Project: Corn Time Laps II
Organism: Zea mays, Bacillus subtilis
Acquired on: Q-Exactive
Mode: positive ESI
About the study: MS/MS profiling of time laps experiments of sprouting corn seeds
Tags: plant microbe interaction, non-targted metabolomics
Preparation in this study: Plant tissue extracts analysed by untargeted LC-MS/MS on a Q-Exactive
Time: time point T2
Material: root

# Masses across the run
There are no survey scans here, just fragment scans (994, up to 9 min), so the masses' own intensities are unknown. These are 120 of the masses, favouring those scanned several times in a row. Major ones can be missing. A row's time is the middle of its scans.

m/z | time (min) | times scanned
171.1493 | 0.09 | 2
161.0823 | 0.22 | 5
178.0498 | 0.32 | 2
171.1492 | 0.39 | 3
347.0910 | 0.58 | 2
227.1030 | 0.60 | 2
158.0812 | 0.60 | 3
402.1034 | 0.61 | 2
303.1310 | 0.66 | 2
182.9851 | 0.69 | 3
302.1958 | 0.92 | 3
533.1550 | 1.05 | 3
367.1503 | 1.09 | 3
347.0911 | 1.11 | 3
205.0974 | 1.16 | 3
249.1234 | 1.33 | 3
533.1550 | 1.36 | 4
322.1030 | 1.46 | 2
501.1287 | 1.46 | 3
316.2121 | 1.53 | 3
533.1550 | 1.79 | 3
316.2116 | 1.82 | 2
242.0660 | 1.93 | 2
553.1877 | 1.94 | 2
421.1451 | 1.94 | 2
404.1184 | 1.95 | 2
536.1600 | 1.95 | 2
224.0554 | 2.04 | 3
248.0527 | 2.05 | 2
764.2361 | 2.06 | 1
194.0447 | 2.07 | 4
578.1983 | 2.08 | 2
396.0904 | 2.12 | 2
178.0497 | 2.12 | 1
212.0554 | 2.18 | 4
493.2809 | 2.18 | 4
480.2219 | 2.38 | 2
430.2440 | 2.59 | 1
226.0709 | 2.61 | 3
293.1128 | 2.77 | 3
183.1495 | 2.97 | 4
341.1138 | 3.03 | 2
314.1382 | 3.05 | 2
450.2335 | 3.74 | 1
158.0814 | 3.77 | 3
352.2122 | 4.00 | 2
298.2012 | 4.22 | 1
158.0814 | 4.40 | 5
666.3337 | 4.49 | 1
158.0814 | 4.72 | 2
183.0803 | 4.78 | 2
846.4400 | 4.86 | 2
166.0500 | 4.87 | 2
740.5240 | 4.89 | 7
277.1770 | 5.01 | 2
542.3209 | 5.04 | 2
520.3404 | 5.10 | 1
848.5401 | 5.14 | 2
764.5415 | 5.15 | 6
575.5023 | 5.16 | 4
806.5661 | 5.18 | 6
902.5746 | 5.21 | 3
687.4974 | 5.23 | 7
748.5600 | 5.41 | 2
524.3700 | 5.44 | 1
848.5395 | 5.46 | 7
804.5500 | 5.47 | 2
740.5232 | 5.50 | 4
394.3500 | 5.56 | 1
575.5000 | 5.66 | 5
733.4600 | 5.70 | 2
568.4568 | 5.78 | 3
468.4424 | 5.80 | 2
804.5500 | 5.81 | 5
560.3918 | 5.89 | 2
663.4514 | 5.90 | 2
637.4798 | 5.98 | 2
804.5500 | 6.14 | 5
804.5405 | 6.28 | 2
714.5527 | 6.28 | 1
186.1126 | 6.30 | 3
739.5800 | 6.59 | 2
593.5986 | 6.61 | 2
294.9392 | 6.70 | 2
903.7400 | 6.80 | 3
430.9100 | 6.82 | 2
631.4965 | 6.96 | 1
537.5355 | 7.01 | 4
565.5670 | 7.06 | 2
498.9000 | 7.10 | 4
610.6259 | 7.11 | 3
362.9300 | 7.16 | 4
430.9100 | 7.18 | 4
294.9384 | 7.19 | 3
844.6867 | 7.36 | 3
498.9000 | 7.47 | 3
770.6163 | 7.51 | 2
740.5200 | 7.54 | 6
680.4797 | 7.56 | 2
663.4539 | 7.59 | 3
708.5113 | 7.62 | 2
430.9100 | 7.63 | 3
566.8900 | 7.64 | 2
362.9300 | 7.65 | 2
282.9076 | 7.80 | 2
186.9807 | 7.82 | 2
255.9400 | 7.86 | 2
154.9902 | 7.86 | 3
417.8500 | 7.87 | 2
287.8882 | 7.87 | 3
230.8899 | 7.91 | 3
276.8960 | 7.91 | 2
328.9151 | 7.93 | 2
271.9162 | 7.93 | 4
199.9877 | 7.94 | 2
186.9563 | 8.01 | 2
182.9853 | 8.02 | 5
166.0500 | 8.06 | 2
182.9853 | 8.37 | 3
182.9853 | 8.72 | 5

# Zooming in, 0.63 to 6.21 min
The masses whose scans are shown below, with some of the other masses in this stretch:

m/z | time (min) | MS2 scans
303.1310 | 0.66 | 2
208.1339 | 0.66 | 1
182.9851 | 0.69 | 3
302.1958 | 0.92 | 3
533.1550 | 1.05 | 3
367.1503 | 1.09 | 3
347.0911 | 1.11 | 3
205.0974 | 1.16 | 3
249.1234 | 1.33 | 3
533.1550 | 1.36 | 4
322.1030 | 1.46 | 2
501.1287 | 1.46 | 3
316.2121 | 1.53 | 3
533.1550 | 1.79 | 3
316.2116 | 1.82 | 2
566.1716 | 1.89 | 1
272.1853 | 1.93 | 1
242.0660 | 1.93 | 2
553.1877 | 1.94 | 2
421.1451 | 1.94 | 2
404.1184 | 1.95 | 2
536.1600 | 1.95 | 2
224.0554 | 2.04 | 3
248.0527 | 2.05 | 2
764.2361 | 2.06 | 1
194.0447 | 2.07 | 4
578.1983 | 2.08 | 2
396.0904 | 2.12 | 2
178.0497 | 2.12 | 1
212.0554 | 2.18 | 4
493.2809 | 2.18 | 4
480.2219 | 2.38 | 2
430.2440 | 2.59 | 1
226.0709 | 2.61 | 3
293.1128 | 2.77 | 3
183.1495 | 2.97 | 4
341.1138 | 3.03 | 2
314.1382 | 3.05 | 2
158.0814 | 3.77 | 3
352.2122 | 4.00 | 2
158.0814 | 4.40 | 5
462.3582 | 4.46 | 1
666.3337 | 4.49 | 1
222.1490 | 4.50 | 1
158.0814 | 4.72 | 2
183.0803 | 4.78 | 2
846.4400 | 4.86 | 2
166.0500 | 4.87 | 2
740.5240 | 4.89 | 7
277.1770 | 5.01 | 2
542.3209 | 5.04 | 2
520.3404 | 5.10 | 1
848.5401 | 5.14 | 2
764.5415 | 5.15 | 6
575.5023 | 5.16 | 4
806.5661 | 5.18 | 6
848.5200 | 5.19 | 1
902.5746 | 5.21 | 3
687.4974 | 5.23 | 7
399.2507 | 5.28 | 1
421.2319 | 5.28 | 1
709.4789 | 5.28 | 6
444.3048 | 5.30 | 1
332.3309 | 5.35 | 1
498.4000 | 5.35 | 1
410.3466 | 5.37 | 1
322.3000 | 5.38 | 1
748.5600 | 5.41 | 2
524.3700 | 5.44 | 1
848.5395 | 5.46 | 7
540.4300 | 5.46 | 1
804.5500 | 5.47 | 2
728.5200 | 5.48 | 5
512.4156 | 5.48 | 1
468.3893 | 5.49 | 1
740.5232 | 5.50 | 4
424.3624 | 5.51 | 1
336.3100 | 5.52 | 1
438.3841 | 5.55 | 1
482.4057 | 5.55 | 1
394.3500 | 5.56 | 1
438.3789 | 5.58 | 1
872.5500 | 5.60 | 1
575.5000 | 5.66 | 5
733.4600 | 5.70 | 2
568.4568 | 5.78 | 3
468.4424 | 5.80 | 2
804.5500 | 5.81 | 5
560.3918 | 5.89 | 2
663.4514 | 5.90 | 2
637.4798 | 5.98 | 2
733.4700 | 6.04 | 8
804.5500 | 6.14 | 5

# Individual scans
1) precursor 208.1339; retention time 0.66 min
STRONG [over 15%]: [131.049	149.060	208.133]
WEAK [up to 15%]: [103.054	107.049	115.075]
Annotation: Composition C12H18NO2+; not identified further.
Fragment ions:
- m/z 103.054 C8H7+
- m/z 107.049 C7H7O+
- m/z 115.075 C6H11O2+
- m/z 131.049 C9H7O+
- m/z 149.060 C9H9O2+
- m/z 208.133 precursor

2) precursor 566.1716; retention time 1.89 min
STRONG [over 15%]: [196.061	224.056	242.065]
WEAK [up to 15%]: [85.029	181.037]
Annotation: Best ion formula, uncertain: C22H32NO16+.
Fragment ions:
- m/z 85.029 C4H5O2+
- m/z 196.061 C9H10NO4+
- m/z 224.056 C10H10NO5+
- m/z 242.065 C10H12NO6+

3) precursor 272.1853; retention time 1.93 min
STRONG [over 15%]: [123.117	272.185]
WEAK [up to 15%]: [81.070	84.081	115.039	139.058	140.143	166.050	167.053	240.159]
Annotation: Ion C14H26NO4+, likely [M+H]+ of C14H25NO4; structure open.
Ranked candidates for C14H25NO4 [M+H]+:
- COC(=O)CCC(=O)OC1CC(C)(C)NC(C)(C)C1: 38%
- CC1(C)CC(OC(=O)CCCC(=O)O)CC(C)(C)N1: 37%
- none of these: 25%
Fragment ions:
- m/z 81.070 C6H9+
- m/z 84.081 C5H10N+
- m/z 115.039 C5H7O3+
- m/z 123.117 C9H15+
- m/z 140.143 C9H18N+
- m/z 240.159 C13H22NO3+
- m/z 272.185 precursor

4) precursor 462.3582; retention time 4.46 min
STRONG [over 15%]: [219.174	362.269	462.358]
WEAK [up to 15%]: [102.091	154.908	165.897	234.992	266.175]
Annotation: Ion C28H48NO4+, likely [M+H]+ of C28H47NO4; structure open.
Ranked candidates for C28H47NO4 [M+H]+:
- CC(C)(C)c1cc(CCC(=O)OCCN2C(C)(C)CC(O)CC2(C)C)cc(C(C)(C)C)c1O (in silico): 21%
- CC(C)(C)c1cc(CCC(=O)OC2CC(C)(C)N(CCO)C(C)(C)C2)cc(C(C)(C)C)c1O: 4%
- CCCCc1cc(CCC(=O)OCCN2C(C)(C)CC(O)CC2(C)C)cc(CCCC)c1O: 4%
- none of these: 71%
Fragment ions:
- m/z 102.091 C5H12NO+
- m/z 219.174 C15H23O+
- m/z 266.175 C15H24NO3+
- m/z 362.269 C22H36NO3+
- m/z 462.358 precursor

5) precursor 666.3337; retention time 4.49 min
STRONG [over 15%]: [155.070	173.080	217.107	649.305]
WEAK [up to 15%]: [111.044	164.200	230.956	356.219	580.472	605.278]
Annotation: Ion C30H52NO15+, likely [M+NH4]+ of C30H48O15; structure open.
Ranked candidates for C30H48O15 [M+NH4]+:
- O=C1CCCCC(=O)OCCOCCOC(=O)CCCCC(=O)OCCOCCOC(=O)CCCCC(=O)OCCOCCO1 (in silico): 21%
- none of these: 79%
Fragment ions:
- m/z 111.044 C6H7O2+
- m/z 155.070 C8H11O3+
- m/z 173.080 C8H13O4+
- m/z 217.107 C10H17O5+
- m/z 605.278 C28H45O14+
- m/z 649.305 C30H49O15+

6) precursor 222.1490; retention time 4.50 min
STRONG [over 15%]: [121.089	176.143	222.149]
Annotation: Composition C13H20NO2+; not identified further.
Fragment ions:
- m/z 121.089 C8H11N+•
- m/z 176.143 C12H18N+
- m/z 222.149 precursor

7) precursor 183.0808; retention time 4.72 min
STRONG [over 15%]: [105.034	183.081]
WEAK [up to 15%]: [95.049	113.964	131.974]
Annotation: [M+H]+ of C13H10O: Benzophenone, O=C(c1ccccc1)c1ccccc1.
Ranked candidates for C13H10O [M+H]+:
- Benzophenone, O=C(c1ccccc1)c1ccccc1: 94%
- none of these: 6%
Fragment ions:
- m/z 95.049 C6H7O+
- m/z 105.034 C7H5O+ benzoyl
- m/z 183.081 precursor

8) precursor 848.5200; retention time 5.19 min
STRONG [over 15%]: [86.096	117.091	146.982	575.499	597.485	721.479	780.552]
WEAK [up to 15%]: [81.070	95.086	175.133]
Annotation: Small ions: 95.086 C7H11+, 86.096 C5H12N+, 81.070 C6H9+.

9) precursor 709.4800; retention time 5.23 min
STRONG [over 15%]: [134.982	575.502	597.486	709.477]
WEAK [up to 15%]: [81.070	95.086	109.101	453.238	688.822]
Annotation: Ion C38H71NaO8P+, likely [M+Na]+ of C38H71O8P; structure open.
Fragment ions:
- m/z 81.070 C6H9+
- m/z 95.086 C7H11+
- m/z 109.101 C8H13+
- m/z 134.982 CH5NaO4P+
- m/z 453.238 C22H39NaO6P+
- m/z 709.477 precursor

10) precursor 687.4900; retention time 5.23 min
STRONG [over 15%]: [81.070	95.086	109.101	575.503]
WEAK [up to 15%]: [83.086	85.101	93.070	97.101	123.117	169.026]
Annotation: Small ions: 123.117 C9H15+, 109.101 C8H13+, 97.101 C7H13+, 95.086 C7H11+, 93.070 C7H9+, 85.101 C6H13+, 83.086 C6H11+, 81.070 C6H9+.

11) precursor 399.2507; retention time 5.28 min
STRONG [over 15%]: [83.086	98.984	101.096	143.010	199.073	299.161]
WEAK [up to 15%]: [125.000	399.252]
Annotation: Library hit: Tri(butoxyethyl)phosphate; C18H39O7P; [M+H]+; CCCCOCCOP(=O)(OCCOCCCC)OCCOCCCC.
Fragment ions:
- m/z 83.086 C6H11+
- m/z 98.984 H4O4P+
- m/z 101.096 C6H13O+
- m/z 125.000 C2H6O4P+
- m/z 143.010 C2H8O5P+
- m/z 199.073 C6H16O5P+
- m/z 299.161 C12H28O6P+
- m/z 399.252 precursor

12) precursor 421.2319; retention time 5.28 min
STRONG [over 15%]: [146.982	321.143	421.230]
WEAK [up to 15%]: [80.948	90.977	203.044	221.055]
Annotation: Comes out with scan 11, and together they fit one molecule, C18H39O7P, as [M+H]+ there and [M+Na]+ here. Without that clue: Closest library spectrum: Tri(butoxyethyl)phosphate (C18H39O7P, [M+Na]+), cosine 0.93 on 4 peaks; too weak to name it.

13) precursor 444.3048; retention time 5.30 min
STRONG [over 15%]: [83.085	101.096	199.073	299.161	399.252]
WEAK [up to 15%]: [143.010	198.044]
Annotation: Ion C20H47NO7P+, likely [M+NH4]+ of C20H43O7P; structure open.
Ranked candidates for C20H43O7P [M+NH4]+:
- CCCCCCOCCOP(=O)(OCCOCCCC)OCCOCCCC (in silico): 10%
- none of these: 90%
Fragment ions:
- m/z 83.085 C6H11+
- m/z 101.096 C6H13O+
- m/z 143.010 C2H8O5P+
- m/z 199.073 C6H16O5P+
- m/z 299.161 C12H28O6P+
- m/z 399.252 C18H40O7P+

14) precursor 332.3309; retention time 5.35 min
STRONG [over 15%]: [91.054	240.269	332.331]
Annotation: [M]+ of C23H42N; a weak lead is Benzyl-dimethyl-tetradecylammonium, CCCCCCCCCCCCCC[N+](C)(C)Cc1ccccc1 or something close to it.
Fragment ions:
- m/z 91.054 C7H7+
- m/z 240.269 C16H34N+
- m/z 332.331 precursor

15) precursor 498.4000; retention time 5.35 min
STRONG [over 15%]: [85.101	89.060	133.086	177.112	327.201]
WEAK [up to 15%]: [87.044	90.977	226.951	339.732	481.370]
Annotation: [M+NH4]+ of C25H52O8; a weak lead is CCCCCCCCCCCOCCOCCOCCOCCOCCOCCOCCO or something close to it. Class: Organooxygen compounds.
Fragment ions:
- m/z 85.101 C6H13+
- m/z 87.044 C4H7O2+
- m/z 89.060 C4H9O2+
- m/z 133.086 C6H13O3+
- m/z 177.112 C8H17O4+
- m/z 327.201 C14H31O8+

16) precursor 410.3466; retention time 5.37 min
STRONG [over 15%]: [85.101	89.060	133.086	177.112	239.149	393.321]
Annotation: [M+NH4]+ of C21H44O6; a weak lead is 2-[2-[2-[2-(2-undecoxyethoxy)ethoxy]ethoxy]ethoxy]ethanol, CCCCCCCCCCCOCCOCCOCCOCCOCCO or something close to it.
Fragment ions:
- m/z 85.101 C6H13+
- m/z 239.149 C10H23O6+
- m/z 393.321 C21H45O6+

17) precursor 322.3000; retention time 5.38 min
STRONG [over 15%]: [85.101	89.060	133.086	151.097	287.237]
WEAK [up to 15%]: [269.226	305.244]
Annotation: Small ions: 89.060 C4H9O2+, 85.101 C6H13+. Commonly read as 89.060 (polyethylene glycol unit), though other structures fit.

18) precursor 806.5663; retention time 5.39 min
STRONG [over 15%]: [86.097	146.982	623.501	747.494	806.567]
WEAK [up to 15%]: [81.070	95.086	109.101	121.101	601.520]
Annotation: Ion C44H82NNaO8P+, likely [M+Na]+ of C44H82NO8P; structure open.
Fragment ions:
- m/z 81.070 C6H9+
- m/z 86.097 C5H12N+
- m/z 95.086 C7H11+
- m/z 109.101 C8H13+
- m/z 121.101 C9H13+
- m/z 146.982 C2H5NaO4P+
- m/z 747.494 C41H73NaO8P+
- m/z 806.567 precursor

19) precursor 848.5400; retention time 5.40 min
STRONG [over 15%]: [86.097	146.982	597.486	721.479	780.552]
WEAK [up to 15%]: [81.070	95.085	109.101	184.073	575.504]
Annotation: Small ions: 109.101 C8H13+, 95.085 C7H11+, 86.097 C5H12N+, 81.070 C6H9+.

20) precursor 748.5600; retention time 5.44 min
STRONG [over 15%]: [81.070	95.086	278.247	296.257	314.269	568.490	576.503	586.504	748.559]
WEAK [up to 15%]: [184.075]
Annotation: Small ions: 95.086 C7H11+, 81.070 C6H9+.

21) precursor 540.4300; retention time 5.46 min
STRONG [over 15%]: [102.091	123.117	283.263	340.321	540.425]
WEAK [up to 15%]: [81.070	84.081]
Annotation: Small ions: 123.117 C9H15+, 102.091 C5H12NO+, 81.070 C6H9+.

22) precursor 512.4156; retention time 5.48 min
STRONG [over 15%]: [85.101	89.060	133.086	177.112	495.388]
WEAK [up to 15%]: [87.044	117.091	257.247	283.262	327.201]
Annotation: [M+NH4]+ of C26H54O8; probably Dodecylheptaglycol, CCCCCCCCCCCCOCCOCCOCCOCCOCCOCCOCCO or a near isomer.
Fragment ions:
- m/z 85.101 C6H13+
- m/z 87.044 C4H7O2+
- m/z 89.060 C4H9O2+
- m/z 117.091 C6H13O2+
- m/z 133.086 C6H13O3+
- m/z 177.112 C8H17O4+
- m/z 257.247 C16H33O2+
- m/z 327.201 C14H31O8+
- m/z 495.388 C26H55O8+

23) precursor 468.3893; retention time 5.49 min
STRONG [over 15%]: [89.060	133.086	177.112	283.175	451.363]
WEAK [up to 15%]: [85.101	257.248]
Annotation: Ion C24H54NO7+, likely [M+NH4]+ of C24H50O7; structure open. Class: Organooxygen compounds.
Ranked candidates for C24H50O7 [M+NH4]+:
- Hexaethylene glycol monododecyl ether, CCCCCCCCCCCCOCCOCCOCCOCCOCCOCCO: 38%
- CCCCCCCCCCC(C)OCCOCCOCCOCCOCCOCCO (in silico): 5%
- none of these: 57%
Fragment ions:
- m/z 85.101 C6H13+
- m/z 257.248 C16H33O2+
- m/z 283.175 C12H27O7+
- m/z 451.363 C24H51O7+

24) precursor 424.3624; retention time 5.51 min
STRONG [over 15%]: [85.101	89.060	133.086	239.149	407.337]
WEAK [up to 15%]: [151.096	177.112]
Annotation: [M+NH4]+ of C22H46O6; probably Laureth-5, CCCCCCCCCCCCOCCOCCOCCOCCOCCO or a near isomer. Class: Organooxygen compounds.
Fragment ions:
- m/z 85.101 C6H13+
- m/z 151.096 C6H15O4+
- m/z 239.149 C10H23O6+
- m/z 407.337 C22H47O6+

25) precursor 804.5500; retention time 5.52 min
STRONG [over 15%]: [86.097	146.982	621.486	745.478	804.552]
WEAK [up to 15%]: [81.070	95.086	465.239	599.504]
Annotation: A weak lead: PC 36:4, C44H80NO8P, [M+Na]+.
Fragment ions:
- m/z 81.070 C6H9+
- m/z 86.097 C5H12N+
- m/z 95.086 C7H11+
- m/z 146.982 C2H5NaO4P+
- m/z 745.478 C41H71NaO8P+
- m/z 804.552 precursor

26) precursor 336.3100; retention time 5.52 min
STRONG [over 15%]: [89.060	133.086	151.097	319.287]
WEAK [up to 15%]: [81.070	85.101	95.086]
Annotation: [M+NH4]+ of C18H38O4; probably Triethylene Glycol Monododecyl Ether, CCCCCCCCCCCCOCCOCCOCCO or a near isomer.
Fragment ions:
- m/z 81.070 C6H9+
- m/z 85.101 C6H13+
- m/z 95.086 C7H11+
- m/z 151.097 C6H15O4+

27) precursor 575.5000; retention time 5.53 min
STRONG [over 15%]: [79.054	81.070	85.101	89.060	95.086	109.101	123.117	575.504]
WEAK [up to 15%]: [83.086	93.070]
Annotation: Ion C37H67O4+, likely [M+H-H2O]+ of C37H68O5; structure open. A better scan would help confirm this.
Fragment ions:
- m/z 79.054 C6H7+
- m/z 81.070 C6H9+
- m/z 83.086 C6H11+
- m/z 85.101 C6H13+
- m/z 93.070 C7H9+
- m/z 95.086 C7H11+
- m/z 109.101 C8H13+
- m/z 123.117 C9H15+
- m/z 575.504 precursor

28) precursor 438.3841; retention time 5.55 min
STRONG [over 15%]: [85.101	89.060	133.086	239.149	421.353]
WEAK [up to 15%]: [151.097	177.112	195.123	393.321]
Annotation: Small ions: 89.060 C4H9O2+, 85.101 C6H13+. Commonly read as 89.060 (polyethylene glycol unit), though other structures fit.

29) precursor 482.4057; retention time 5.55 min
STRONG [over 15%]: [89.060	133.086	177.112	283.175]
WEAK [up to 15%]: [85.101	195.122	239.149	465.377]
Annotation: Ion C25H56NO7+, likely [M+NH4]+ of C25H52O7; structure open.
Ranked candidates for C25H52O7 [M+NH4]+:
- CCCCCCCCCCCCCOCCOCCOCCOCCOCCOCCO: 27%
- CCCCCCCCCCCC(C)OCCOCCOCCOCCOCCOCCO (in silico): 8%
- none of these: 65%
Fragment ions:
- m/z 85.101 C6H13+
- m/z 195.122 C8H19O5+
- m/z 239.149 C10H23O6+
- m/z 283.175 C12H27O7+
- m/z 465.377 C25H53O7+

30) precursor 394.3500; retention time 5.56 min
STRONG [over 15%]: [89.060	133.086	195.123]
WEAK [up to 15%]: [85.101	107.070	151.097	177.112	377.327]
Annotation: [M+NH4]+ of C21H44O5; a weak lead is 2-[2-[2-(2-tridecoxyethoxy)ethoxy]ethoxy]ethanol, CCCCCCCCCCCCCOCCOCCOCCOCCO or something close to it. A better scan would help confirm this.
Fragment ions:
- m/z 85.101 C6H13+
- m/z 107.070 C4H11O3+
- m/z 151.097 C6H15O4+
- m/z 195.123 C8H19O5+
- m/z 377.327 C21H45O5+

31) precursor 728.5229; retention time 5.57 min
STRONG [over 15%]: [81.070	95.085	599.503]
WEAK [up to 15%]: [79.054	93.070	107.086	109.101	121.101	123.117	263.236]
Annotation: Best ion formula, uncertain: C40H75NO8P+. Class: Glycerophospholipids.
Fragment ions:
- m/z 79.054 C6H7+
- m/z 81.070 C6H9+
- m/z 93.070 C7H9+
- m/z 95.085 C7H11+
- m/z 107.086 C8H11+
- m/z 109.101 C8H13+
- m/z 121.101 C9H13+
- m/z 123.117 C9H15+
- m/z 263.236 C18H31O+
- m/z 599.503 C39H67O4+

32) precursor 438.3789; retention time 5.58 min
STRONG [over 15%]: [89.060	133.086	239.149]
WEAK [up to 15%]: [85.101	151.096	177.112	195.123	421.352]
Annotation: Ion C23H52NO6+, likely [M+NH4]+ of C23H48O6; structure open. Class: Organooxygen compounds.
Ranked candidates for C23H48O6 [M+NH4]+:
- 2-[2-[2-[2-(2-tridecoxyethoxy)ethoxy]ethoxy]ethoxy]ethanol, CCCCCCCCCCCCCOCCOCCOCCOCCOCCO: 20%
- CCCCCCCCCCCC(C)OCCOCCOCCOCCOCCO (in silico): 11%
- none of these: 69%
Fragment ions:
- m/z 85.101 C6H13+
- m/z 151.096 C6H15O4+
- m/z 195.123 C8H19O5+
- m/z 239.149 C10H23O6+
- m/z 421.352 C23H49O6+

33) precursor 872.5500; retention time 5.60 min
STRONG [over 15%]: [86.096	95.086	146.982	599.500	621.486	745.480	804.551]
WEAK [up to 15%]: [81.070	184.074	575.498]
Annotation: Small ions: 95.086 C7H11+, 86.096 C5H12N+, 81.070 C6H9+.

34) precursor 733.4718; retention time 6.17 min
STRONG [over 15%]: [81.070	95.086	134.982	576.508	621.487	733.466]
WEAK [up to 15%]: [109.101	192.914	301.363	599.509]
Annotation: Best ion formula, uncertain: C40H71NaO8P+.

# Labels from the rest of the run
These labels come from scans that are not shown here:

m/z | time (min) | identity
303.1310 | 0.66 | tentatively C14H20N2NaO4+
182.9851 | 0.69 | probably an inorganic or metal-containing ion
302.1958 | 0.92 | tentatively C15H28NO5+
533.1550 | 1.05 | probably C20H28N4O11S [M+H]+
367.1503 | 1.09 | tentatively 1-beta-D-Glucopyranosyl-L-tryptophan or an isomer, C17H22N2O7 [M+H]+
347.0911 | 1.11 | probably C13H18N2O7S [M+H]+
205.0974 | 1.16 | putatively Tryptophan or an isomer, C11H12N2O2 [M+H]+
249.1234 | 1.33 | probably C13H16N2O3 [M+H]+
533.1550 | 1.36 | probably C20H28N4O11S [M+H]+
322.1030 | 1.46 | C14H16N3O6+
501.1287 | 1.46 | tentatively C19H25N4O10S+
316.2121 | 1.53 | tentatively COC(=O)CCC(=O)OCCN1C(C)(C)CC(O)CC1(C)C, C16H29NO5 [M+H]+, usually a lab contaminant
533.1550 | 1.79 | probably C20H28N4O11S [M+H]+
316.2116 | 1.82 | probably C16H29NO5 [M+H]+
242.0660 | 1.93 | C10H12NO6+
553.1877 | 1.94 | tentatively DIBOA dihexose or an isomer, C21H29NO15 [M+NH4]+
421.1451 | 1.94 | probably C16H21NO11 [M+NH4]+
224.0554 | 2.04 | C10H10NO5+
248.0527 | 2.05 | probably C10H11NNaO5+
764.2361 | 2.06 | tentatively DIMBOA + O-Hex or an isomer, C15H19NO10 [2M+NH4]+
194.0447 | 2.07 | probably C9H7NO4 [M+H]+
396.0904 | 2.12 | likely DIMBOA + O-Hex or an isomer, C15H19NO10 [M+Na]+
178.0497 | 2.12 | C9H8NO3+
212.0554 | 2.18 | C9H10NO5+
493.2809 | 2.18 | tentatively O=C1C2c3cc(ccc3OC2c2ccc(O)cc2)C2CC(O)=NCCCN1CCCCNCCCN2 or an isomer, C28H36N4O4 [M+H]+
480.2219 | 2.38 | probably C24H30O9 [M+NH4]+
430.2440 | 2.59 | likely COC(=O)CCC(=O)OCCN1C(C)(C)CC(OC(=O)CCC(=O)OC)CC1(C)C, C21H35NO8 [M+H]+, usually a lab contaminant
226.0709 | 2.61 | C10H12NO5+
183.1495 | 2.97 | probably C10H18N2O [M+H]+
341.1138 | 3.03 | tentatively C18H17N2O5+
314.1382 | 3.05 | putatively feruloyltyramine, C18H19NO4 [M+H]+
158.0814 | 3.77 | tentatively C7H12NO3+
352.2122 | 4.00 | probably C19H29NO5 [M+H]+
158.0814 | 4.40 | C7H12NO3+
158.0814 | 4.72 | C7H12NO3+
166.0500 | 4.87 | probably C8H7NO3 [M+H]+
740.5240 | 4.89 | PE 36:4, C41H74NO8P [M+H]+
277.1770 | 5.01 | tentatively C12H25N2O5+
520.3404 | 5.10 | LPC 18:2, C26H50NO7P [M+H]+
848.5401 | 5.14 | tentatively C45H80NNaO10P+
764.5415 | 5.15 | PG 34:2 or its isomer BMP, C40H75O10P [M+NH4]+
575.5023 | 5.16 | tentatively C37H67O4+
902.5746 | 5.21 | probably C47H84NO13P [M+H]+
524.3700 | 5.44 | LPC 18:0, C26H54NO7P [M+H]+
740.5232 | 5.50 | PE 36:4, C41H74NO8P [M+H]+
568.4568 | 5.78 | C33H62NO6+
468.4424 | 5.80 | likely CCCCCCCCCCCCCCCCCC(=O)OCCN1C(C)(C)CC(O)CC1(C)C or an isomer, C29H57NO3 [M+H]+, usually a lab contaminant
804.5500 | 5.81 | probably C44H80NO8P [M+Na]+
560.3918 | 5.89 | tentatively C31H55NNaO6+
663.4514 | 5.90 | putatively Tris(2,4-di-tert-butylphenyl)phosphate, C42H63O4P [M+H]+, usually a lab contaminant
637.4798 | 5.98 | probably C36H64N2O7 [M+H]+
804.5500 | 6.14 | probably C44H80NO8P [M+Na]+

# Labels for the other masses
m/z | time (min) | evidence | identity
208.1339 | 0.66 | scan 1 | C12H18NO2+
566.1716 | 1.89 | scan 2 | tentatively C22H32NO16+
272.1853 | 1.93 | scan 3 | probably C14H25NO4 [M+H]+
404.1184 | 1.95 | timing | probably [M+H]+ of the molecule that gives 421.1451 (C16H21NO11)
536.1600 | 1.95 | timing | probably [M+H]+ of the molecule that gives 553.1877 (tentatively DIBOA dihexose or an isomer)
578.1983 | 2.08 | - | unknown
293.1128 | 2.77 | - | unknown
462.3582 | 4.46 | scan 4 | probably C28H47NO4 [M+H]+
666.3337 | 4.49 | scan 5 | probably C30H48O15 [M+NH4]+
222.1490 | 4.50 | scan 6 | C13H20NO2+
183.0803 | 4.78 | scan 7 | Benzophenone, C13H10O [M+H]+, usually a lab contaminant
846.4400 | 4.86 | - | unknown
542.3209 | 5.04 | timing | probably [M+Na]+ of the molecule that gives 520.3404 (LPC 18:2)
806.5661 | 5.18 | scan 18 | probably C44H82NO8P [M+Na]+
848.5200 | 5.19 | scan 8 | unknown
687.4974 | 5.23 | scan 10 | unknown
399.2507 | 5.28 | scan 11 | putatively Tri(butoxyethyl)phosphate, C18H39O7P [M+H]+, usually a lab contaminant
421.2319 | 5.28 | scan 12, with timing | probably [M+Na]+ of the molecule that gives 399.2507 (putatively Tri(butoxyethyl)phosphate), usually a lab contaminant
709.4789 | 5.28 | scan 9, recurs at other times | probably C38H71O8P [M+Na]+ (perhaps background, or a peak's tail)
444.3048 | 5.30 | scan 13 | probably C20H43O7P [M+NH4]+
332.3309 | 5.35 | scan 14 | tentatively Benzyl-dimethyl-tetradecylammonium or an isomer, C23H42N [M]+, usually a lab contaminant
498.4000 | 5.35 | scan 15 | tentatively CCCCCCCCCCCOCCOCCOCCOCCOCCOCCOCCO or an isomer, C25H52O8 [M+NH4]+, usually a lab contaminant
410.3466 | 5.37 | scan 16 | tentatively 2-[2-[2-[2-(2-undecoxyethoxy)ethoxy]ethoxy]ethoxy]ethanol or an isomer, C21H44O6 [M+NH4]+, usually a lab contaminant
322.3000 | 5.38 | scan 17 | unknown
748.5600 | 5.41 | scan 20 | unknown
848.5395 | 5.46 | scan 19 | unknown
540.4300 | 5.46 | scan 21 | unknown
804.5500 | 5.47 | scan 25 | tentatively PC 36:4, C44H80NO8P [M+Na]+
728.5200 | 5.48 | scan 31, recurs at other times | tentatively C40H75NO8P+ (perhaps background, or a peak's tail)
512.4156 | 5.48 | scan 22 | likely Dodecylheptaglycol or an isomer, C26H54O8 [M+NH4]+, usually a lab contaminant
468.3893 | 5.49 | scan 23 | probably C24H50O7 [M+NH4]+
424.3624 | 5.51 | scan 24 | likely Laureth-5 or an isomer, C22H46O6 [M+NH4]+, usually a lab contaminant
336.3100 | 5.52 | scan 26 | likely Triethylene Glycol Monododecyl Ether or an isomer, C18H38O4 [M+NH4]+, usually a lab contaminant
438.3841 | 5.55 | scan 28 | unknown
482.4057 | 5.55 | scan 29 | probably C25H52O7 [M+NH4]+
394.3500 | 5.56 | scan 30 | tentatively 2-[2-[2-(2-tridecoxyethoxy)ethoxy]ethoxy]ethanol or an isomer, C21H44O5 [M+NH4]+, usually a lab contaminant
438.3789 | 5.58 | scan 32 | probably C23H48O6 [M+NH4]+
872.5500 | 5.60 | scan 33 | unknown
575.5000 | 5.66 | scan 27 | probably C37H68O5 [M+H-H2O]+
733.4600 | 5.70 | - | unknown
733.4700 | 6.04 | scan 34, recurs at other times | tentatively C40H71NaO8P+ (perhaps background, or a peak's tail)

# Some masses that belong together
- At 1.94 min, 2 masses probably come from one molecule, tentatively DIBOA dihexose or an isomer (C21H29NO15): 553.1877 [M+NH4]+ and 536.1600 [M+H]+.
- At 1.94 min, 2 masses probably come from one molecule, C16H21NO11: 421.1451 [M+NH4]+ and 404.1184 [M+H]+.
- At 5.10 min, 2 masses probably come from one molecule, LPC 18:2 (C26H50NO7P): 520.3404 [M+H]+ and 542.3209 [M+Na]+.
- At 5.28 min, 2 masses probably come from one molecule, putatively Tri(butoxyethyl)phosphate (C18H39O7P), usually a lab contaminant: 399.2507 [M+H]+ and 421.2319 [M+Na]+.